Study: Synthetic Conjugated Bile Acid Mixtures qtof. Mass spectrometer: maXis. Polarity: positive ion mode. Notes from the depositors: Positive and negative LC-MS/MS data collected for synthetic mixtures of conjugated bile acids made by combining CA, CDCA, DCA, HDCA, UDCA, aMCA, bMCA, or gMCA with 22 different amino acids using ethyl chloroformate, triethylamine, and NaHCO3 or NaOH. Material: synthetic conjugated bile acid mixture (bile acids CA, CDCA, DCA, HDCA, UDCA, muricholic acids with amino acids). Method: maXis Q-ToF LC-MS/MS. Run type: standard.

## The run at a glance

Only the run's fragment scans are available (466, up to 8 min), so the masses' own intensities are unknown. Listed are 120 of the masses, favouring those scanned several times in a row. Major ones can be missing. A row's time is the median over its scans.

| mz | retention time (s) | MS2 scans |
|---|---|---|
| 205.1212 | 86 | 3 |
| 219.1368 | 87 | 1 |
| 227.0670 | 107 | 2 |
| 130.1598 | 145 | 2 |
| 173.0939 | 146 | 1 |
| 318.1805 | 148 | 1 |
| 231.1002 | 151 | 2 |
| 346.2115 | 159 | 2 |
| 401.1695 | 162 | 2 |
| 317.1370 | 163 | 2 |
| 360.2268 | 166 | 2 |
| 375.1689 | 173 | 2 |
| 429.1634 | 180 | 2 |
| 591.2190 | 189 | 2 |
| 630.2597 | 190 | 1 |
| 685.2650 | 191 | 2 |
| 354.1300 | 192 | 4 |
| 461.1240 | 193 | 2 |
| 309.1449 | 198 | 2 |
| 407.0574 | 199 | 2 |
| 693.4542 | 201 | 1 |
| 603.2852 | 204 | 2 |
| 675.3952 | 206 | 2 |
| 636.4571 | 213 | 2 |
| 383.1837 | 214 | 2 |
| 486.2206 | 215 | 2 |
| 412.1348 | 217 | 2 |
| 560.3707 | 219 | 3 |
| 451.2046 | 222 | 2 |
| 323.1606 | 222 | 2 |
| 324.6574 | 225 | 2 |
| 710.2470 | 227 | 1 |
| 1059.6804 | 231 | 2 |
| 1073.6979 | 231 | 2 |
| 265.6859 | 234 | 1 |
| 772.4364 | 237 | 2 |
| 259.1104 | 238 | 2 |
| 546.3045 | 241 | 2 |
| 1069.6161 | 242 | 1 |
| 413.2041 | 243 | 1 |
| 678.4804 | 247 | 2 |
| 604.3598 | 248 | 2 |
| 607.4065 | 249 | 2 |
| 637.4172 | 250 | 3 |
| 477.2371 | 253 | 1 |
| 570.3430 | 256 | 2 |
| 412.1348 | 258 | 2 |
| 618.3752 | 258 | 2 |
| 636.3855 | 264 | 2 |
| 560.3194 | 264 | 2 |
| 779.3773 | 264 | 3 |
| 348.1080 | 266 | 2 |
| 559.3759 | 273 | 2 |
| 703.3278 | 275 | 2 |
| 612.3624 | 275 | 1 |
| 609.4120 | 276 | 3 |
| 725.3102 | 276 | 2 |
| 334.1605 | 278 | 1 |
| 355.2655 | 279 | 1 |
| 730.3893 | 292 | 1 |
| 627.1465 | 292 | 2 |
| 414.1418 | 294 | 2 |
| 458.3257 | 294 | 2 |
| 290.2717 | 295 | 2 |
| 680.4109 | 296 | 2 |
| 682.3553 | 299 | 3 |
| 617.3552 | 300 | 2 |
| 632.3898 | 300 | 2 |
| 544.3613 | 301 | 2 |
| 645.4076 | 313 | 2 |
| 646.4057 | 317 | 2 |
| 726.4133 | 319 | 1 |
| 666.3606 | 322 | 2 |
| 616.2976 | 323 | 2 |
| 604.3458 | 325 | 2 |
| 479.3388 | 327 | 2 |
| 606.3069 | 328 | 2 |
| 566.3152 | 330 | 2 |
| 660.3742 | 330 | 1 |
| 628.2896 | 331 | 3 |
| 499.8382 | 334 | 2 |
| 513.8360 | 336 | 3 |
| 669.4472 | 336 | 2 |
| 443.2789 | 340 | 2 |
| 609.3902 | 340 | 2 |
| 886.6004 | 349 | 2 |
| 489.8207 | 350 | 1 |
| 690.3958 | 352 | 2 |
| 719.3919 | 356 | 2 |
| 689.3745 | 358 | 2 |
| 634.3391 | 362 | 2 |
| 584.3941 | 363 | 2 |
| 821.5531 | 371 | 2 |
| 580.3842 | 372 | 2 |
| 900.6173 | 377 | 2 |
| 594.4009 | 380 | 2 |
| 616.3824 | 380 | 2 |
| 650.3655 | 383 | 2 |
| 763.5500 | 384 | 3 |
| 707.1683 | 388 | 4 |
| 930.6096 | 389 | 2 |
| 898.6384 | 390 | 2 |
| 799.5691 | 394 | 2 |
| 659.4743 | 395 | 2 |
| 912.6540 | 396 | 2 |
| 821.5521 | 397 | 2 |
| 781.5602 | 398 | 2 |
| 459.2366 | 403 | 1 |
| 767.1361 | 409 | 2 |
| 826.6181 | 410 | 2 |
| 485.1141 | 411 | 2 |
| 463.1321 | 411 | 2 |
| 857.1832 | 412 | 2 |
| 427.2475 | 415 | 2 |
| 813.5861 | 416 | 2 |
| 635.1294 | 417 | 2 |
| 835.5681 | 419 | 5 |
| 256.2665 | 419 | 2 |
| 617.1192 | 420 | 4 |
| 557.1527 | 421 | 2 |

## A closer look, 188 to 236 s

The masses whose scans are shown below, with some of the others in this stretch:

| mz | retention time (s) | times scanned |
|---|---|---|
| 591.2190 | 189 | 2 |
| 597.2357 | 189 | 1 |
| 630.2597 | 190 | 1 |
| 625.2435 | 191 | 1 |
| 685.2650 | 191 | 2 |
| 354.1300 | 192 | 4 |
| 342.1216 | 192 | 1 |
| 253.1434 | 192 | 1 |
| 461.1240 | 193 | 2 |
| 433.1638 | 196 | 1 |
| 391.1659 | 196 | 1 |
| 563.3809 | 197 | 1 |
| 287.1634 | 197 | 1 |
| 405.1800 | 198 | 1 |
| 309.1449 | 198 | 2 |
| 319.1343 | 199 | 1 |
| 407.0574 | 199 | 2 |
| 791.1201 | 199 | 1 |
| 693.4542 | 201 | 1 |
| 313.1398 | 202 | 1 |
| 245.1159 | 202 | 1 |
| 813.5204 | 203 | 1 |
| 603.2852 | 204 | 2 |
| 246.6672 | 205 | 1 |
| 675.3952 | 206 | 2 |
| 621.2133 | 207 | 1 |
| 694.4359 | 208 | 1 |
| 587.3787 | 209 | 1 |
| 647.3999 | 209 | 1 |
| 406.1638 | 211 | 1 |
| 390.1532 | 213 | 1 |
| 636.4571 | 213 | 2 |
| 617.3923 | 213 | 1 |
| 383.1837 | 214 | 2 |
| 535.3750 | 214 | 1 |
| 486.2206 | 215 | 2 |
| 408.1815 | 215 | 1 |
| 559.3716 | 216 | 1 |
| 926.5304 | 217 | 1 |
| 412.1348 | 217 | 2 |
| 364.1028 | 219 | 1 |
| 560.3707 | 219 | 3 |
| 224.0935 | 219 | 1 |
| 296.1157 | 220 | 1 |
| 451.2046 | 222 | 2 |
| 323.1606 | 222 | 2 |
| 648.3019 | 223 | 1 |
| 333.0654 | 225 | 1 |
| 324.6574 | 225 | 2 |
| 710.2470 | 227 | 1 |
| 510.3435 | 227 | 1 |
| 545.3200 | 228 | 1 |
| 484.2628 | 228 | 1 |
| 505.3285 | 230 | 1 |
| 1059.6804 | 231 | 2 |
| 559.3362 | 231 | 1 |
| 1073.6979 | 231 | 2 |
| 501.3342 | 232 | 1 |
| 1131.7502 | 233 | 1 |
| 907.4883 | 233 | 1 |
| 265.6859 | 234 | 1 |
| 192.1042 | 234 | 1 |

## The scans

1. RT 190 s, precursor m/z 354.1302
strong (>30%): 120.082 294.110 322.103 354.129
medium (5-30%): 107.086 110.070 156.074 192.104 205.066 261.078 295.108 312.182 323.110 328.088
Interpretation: Precursor loses CH4O to 322.103, C2H4O2 to 294.110.

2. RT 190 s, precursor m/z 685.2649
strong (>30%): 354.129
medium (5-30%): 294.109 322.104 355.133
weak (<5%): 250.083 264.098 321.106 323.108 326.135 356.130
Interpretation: Tentative formulas, best first: C32H45O16+ 0.09.

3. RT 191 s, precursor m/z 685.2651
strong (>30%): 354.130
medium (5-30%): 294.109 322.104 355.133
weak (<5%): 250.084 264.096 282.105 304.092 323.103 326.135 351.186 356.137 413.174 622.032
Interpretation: Tentative formulas, best first: C39H41O11+ 0.10.

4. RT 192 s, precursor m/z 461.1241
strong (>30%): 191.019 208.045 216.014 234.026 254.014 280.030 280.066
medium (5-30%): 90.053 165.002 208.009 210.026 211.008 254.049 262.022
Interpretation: Tentative formulas, best first: C18H25N2O10S+ 0.08.

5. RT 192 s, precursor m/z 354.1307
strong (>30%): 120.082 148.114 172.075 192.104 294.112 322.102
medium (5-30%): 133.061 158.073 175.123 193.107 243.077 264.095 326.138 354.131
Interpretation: Tentative formulas, best first: C15H20N3O7+ 0.42. Precursor loses CO to 326.138, C2H4O2 to 294.112.

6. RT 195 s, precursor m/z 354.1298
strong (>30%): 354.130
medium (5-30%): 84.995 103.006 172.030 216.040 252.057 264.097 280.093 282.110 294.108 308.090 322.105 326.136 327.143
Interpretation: Tentative formulas, best first: C16H21FN3O3S+ 0.21. Precursor loses CO to 326.136, CH4O to 322.105, C2H6O to 308.090, C2H4O2 to 294.108.

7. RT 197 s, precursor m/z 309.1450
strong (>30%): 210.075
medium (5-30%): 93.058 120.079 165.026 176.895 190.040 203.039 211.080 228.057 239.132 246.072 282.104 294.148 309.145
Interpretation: Tentative formulas, best first: C15H21N2O5+ 0.13.

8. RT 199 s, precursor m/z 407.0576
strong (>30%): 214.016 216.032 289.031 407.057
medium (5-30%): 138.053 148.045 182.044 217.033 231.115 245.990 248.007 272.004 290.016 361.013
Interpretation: Ion formula probably C12H20N2NaO8S2+. This ion alone may not settle the call.
Peak formulas, by exact mass:
m/z 138.053 C5H9NNaO2+
m/z 148.045 C5H10NO2S+
m/z 182.044 C6H9NNaO4+
m/z 248.007 C8H10NO4S2+ (C4H10NNaO4 lost)
m/z 361.013 C10H14N2NaO7S2+ (C2H6O lost)
m/z 407.057 C12H20N2NaO8S2+ precursor

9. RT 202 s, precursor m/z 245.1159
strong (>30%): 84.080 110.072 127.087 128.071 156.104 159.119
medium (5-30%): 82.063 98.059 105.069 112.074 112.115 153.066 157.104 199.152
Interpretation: Ion formula probably C10H17N2O5+. Likely class: Carboxylic acids and derivatives. A better scan would help confirm this.
Peak formulas, by exact mass:
m/z 84.080 C5H10N+ (C5H7NO5 lost)
m/z 127.087 C6H11N2O+ (C4H6O4 lost)
m/z 128.071 C6H10NO2+ (C4H7NO3 lost)
m/z 153.066 C7H9N2O2+ (C3H8O3 lost)
m/z 156.104 C8H14NO2+ (C2H3NO3 lost)

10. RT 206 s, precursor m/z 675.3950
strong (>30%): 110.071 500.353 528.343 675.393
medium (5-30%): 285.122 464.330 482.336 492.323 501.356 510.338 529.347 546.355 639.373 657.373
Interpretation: Ion formula probably C35H55N4O9+.
Peak formulas, by exact mass:
m/z 110.071 C5H8N3+
m/z 528.343 C30H46N3O5+ (C5H9NO4 lost)
m/z 546.355 C30H48N3O6+ (C5H7NO3 lost)
m/z 639.373 C35H51N4O7+ (2 H2O lost)

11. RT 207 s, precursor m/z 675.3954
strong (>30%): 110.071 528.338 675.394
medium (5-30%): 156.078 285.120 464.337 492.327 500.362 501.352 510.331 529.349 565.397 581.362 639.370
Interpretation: Not annotated.

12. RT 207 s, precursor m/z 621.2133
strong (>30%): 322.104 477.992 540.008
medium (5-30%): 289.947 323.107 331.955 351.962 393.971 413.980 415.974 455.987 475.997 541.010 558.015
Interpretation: Ion formula probably C34H34N2NaO8+. A better scan would help confirm this. Much of the strong signal is not assigned to this ion.

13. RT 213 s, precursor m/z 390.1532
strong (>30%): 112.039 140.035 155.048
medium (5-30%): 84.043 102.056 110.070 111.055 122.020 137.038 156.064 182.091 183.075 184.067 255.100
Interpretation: Small ions: 102.056 C4H8NO2+.

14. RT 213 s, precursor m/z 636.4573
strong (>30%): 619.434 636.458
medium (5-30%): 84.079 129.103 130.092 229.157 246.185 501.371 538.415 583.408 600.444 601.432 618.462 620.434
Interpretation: Precursor loses NH3 to 619.434, 2 H2O to 600.444.

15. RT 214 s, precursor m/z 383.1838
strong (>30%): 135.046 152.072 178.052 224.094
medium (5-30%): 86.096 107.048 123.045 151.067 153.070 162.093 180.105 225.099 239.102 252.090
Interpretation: Precursor loses C8H13NO5 to 180.105. Small ions: 86.096 C5H12N+.

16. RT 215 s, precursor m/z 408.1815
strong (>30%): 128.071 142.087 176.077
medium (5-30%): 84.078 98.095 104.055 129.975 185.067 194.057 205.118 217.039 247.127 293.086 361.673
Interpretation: Precursor loses C12H20O10 to 84.078.

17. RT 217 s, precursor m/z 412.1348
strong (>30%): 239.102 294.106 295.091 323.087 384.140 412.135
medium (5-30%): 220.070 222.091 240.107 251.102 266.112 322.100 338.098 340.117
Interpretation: Tentative formulas, best first: C17H22N3O9+ 0.22. Precursor loses CO to 384.140.

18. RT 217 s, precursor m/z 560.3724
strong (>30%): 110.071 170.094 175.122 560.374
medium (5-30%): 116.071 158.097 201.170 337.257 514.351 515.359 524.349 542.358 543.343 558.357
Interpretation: Tentative formulas, best first: C31H50N3O6+ 0.22. Precursor loses CH3NO to 515.359. Small ions: 116.071 C5H10NO2+.

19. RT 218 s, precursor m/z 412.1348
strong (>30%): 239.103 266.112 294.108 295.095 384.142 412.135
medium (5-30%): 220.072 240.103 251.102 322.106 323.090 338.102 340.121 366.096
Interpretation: Precursor loses CO to 384.142, C2H6O to 366.096.

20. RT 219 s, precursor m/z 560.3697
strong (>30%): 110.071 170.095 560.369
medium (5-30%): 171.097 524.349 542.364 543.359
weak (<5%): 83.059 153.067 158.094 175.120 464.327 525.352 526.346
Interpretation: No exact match. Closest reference: His-bMCA, CC(CCC(=O)NC(Cc1c[nH]cn1)C(=O)O)C1CCC2C3C(O)C(O)C4CC(O)CCC4(C)C3CCC12C ([M+H]+ 546.3538), shifted by +14.0157 (+CH2). So [M+H]+ of C31H49N3O6. Reads as one more CH2 (methylated form or homolog).
Peak formulas, by exact mass:
m/z 83.059 C4H7N2+
m/z 110.071 C5H8N3+
m/z 170.095 C7H12N3O2+
m/z 464.327 C29H42N3O2+
m/z 524.349 C31H46N3O4+ (2 H2O lost)
m/z 542.364 C31H48N3O5+ (H2O lost)
m/z 560.369 C31H50N3O6+ precursor

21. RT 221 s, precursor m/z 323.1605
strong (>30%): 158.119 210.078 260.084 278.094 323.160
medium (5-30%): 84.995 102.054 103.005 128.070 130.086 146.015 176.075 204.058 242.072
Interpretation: No annotation.

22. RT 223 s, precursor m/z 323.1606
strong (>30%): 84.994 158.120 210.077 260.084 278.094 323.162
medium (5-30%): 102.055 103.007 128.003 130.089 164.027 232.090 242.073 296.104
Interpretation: Tentative formulas, best first: C16H23N2O5+ 0.19. Small ions: 102.055 C4H8NO2+.

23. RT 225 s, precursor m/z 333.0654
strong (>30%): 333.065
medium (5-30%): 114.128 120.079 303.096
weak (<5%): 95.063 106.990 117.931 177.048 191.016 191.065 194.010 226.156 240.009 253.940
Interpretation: Ion formula probably C12H14N4NaO4S+. This ion alone may not settle the call.
Peak formulas, by exact mass:
m/z 95.063 C5H7N2+
m/z 191.065 C10H11N2S+ (C2H3N2NaO4 lost)
m/z 333.065 C12H14N4NaO4S+ precursor

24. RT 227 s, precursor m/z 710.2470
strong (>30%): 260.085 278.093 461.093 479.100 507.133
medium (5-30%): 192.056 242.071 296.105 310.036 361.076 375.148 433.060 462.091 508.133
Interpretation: Tentative formulas, best first: C36H40NO14+ 0.14.

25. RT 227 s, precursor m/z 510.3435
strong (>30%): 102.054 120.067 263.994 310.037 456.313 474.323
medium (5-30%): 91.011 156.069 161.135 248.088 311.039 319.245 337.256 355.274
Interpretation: C28H48NO7+; most likely C28H47NO7 as [M+H]+. No structure assigned.

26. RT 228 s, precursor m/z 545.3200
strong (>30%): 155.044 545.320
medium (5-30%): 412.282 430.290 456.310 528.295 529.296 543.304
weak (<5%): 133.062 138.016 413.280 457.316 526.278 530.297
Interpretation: C28H46N2NaO7+; most likely C28H46N2O7 as [M+Na]+. No structure assigned. Likely class: Steroids and steroid derivatives.
Peak formulas, by exact mass:
m/z 138.016 C4H5NNaO3+
m/z 413.280 C23H38N2NaO3+ (C5H8O4 lost)
m/z 528.295 C28H43NNaO7+ (NH3 lost)
m/z 545.320 C28H46N2NaO7+ precursor

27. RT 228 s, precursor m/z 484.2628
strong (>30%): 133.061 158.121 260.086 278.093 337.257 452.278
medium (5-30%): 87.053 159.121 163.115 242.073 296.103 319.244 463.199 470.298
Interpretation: Small ions: 158.121 C8H16NO2+.

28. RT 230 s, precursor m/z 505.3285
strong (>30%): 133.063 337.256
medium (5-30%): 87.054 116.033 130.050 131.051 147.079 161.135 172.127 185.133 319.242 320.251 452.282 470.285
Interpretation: C28H45N2O6+; most likely C28H44N2O6 as [M+H]+. No structure assigned. Likely class: Steroids and steroid derivatives.
Candidates for C28H44N2O6 [M+H]+, with the chance of each:
7-oxoargininolithocholic acid, CC(CCC(=O)NC(CC(N)=O)C(=O)O)C1CCC2C3C(=O)CC4CC(O)CCC4(C)C3CCC12C, p=0.23
something else, p=0.77
Peak formulas, by exact mass:
m/z 87.054 C3H7N2O+
m/z 130.050 C5H8NO3+
m/z 131.051 C9H7O+
m/z 133.063 C4H9N2O3+
m/z 147.079 C5H11N2O3+
m/z 161.135 C12H17+
m/z 185.133 C14H17+
m/z 319.242 C19H31N2O2+ (C9H14O4 lost)
m/z 337.256 C24H33O+ (C4H12N2O5 lost)
m/z 452.282 C28H38NO4+ (2 H2O + NH3 lost)

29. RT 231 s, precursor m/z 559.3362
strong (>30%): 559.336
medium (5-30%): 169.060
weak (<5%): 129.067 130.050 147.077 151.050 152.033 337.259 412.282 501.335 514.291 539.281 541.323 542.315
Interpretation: C29H48N2NaO7+; most likely C29H48N2O7 as [M+Na]+. No structure assigned. Likely class: Steroids and steroid derivatives.
Peak formulas, by exact mass:
m/z 147.077 C5H11N2O3+
m/z 152.033 C5H7NNaO3+
m/z 169.060 C5H10N2NaO3+
m/z 337.259 C17H37O6+
m/z 541.323 C29H46N2NaO6+ (H2O lost)
m/z 542.315 C29H45NNaO7+ (NH3 lost)
m/z 559.336 C29H48N2NaO7+ precursor

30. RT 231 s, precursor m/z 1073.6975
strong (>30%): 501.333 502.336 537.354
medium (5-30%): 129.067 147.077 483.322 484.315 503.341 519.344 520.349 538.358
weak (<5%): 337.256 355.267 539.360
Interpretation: Appears at about the same time as scan 29, and the two masses fit one molecule, C29H48N2O7, as [M+Na]+ there and [2M+H]+ here. So this ion is probably C58H97N4O14+.
Peak formulas, by exact mass:
m/z 129.067 C5H9N2O2+
m/z 147.077 C5H11N2O3+
m/z 337.256 C24H33O+

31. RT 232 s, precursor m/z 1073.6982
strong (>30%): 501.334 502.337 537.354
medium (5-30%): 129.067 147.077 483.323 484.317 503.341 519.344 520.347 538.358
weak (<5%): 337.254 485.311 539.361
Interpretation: Elutes with scan 29, and the two masses fit one molecule, C29H48N2O7, as [M+Na]+ there and [2M+H]+ here. That would make the ion C58H97N4O14+.
Candidates for C29H48N2O7 [2M+H]+, with the chance of each:
Gln-aMCA, CC(CCC(=O)NC(CCC(N)=O)C(=O)O)C1CCC2C3C(O)C(O)C4CC(O)CCC4(C)C3CCC12C (in silico), p=0.08
Gln-CA, CC(CCC(=O)NC(CCC(N)=O)C(=O)O)C1CCC2C3C(O)CC4CC(O)CCC4(C)C3CC(O)C12C, p=0.07
something else, p=0.85
Peak formulas, by exact mass:
m/z 129.067 C5H9N2O2+
m/z 147.077 C5H11N2O3+

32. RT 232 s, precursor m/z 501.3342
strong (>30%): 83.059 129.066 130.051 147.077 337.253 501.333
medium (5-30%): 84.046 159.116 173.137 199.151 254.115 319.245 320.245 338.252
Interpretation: Elutes with scan 29, and the two masses fit one molecule, C29H48N2O7, as [M+Na]+ there and [M+H-2H2O]+ here. The ion is then C29H45N2O5+.
Peak formulas, by exact mass:
m/z 83.059 C4H7N2+
m/z 84.046 C4H6NO+
m/z 129.066 C5H9N2O2+
m/z 130.051 C5H8NO3+
m/z 147.077 C5H11N2O3+
m/z 159.116 C7H15N2O2+
m/z 199.151 C15H19+
m/z 319.245 C24H31+ (C5H14N2O5 lost)
m/z 320.245 C16H34NO5+ (C13H11N lost)
m/z 338.252 C23H32NO+ (C6H13NO4 lost)
m/z 501.333 C29H45N2O5+ precursor

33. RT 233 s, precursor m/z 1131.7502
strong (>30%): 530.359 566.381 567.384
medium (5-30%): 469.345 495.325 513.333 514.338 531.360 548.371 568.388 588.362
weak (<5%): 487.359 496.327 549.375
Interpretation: The ion is C60H103N6O14+. Much of the strong signal is not assigned to this ion.

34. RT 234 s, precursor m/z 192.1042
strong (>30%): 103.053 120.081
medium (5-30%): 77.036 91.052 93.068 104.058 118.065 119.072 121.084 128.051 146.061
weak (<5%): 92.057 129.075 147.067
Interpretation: Tentative formulas, best first: C11H14NO2+ 0.47.

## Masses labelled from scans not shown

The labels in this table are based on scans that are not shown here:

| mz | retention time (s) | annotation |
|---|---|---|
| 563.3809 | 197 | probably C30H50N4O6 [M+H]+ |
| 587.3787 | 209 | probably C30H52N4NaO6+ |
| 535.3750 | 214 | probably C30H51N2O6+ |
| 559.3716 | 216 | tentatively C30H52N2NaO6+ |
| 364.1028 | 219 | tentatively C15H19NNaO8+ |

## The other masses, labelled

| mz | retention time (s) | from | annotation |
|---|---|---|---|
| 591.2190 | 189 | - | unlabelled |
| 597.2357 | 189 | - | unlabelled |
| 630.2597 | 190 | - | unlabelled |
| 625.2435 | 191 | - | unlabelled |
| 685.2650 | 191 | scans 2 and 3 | unlabelled |
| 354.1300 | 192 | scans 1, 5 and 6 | unlabelled |
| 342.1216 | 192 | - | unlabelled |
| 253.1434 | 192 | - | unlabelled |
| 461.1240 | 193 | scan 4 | unlabelled |
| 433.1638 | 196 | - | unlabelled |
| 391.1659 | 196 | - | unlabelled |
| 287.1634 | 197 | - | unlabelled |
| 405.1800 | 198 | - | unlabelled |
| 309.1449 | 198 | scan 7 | unlabelled |
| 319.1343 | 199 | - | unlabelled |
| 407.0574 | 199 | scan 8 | tentatively C12H20N2NaO8S2+ |
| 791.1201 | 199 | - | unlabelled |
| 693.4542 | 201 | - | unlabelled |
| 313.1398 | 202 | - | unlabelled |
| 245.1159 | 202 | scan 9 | tentatively C10H17N2O5+ |
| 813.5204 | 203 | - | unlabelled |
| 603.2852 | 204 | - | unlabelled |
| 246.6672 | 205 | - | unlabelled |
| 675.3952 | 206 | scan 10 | tentatively C35H55N4O9+ |
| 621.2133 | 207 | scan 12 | tentatively C34H34N2NaO8+ (the spectrum may be mixed) |
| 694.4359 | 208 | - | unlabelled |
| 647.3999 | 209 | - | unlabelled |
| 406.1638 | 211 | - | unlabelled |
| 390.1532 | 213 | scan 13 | unlabelled |
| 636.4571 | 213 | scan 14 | unlabelled |
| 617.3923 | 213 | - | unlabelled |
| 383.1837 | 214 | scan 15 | unlabelled |
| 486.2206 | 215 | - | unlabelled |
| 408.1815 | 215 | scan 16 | unlabelled |
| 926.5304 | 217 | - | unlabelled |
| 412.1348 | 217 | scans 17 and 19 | unlabelled |
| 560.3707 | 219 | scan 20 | probably C31H49N3O6 [M+H]+ |
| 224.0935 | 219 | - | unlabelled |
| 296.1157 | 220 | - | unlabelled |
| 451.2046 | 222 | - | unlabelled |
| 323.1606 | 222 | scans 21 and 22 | unlabelled |
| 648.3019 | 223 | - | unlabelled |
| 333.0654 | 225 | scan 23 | tentatively C12H14N4NaO4S+ |
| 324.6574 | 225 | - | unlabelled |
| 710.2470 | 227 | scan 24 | unlabelled |
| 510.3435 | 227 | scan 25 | probably C28H47NO7 [M+H]+ |
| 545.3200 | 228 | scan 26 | probably C28H46N2O7 [M+Na]+ |
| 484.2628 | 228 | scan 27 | unlabelled |
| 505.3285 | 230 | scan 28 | probably C28H44N2O6 [M+H]+ |
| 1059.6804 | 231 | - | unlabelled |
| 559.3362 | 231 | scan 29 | probably C29H48N2O7 [M+Na]+ |
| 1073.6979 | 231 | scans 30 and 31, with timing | probably [2M+H]+ of the molecule that gives 559.3362 (C29H48N2O7) |
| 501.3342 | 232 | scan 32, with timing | probably [M+H-2H2O]+ of the molecule that gives 559.3362 (C29H48N2O7) |
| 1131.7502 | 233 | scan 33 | probably C60H103N6O14+ (the spectrum may be mixed) |
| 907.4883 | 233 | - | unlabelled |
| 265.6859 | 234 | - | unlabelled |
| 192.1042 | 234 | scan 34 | unlabelled |

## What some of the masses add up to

- At 231 s, 3 masses probably come from one molecule, C29H48N2O7: 559.3362 [M+Na]+, 501.3342 [M+H-2H2O]+ and 1073.6979 [2M+H]+.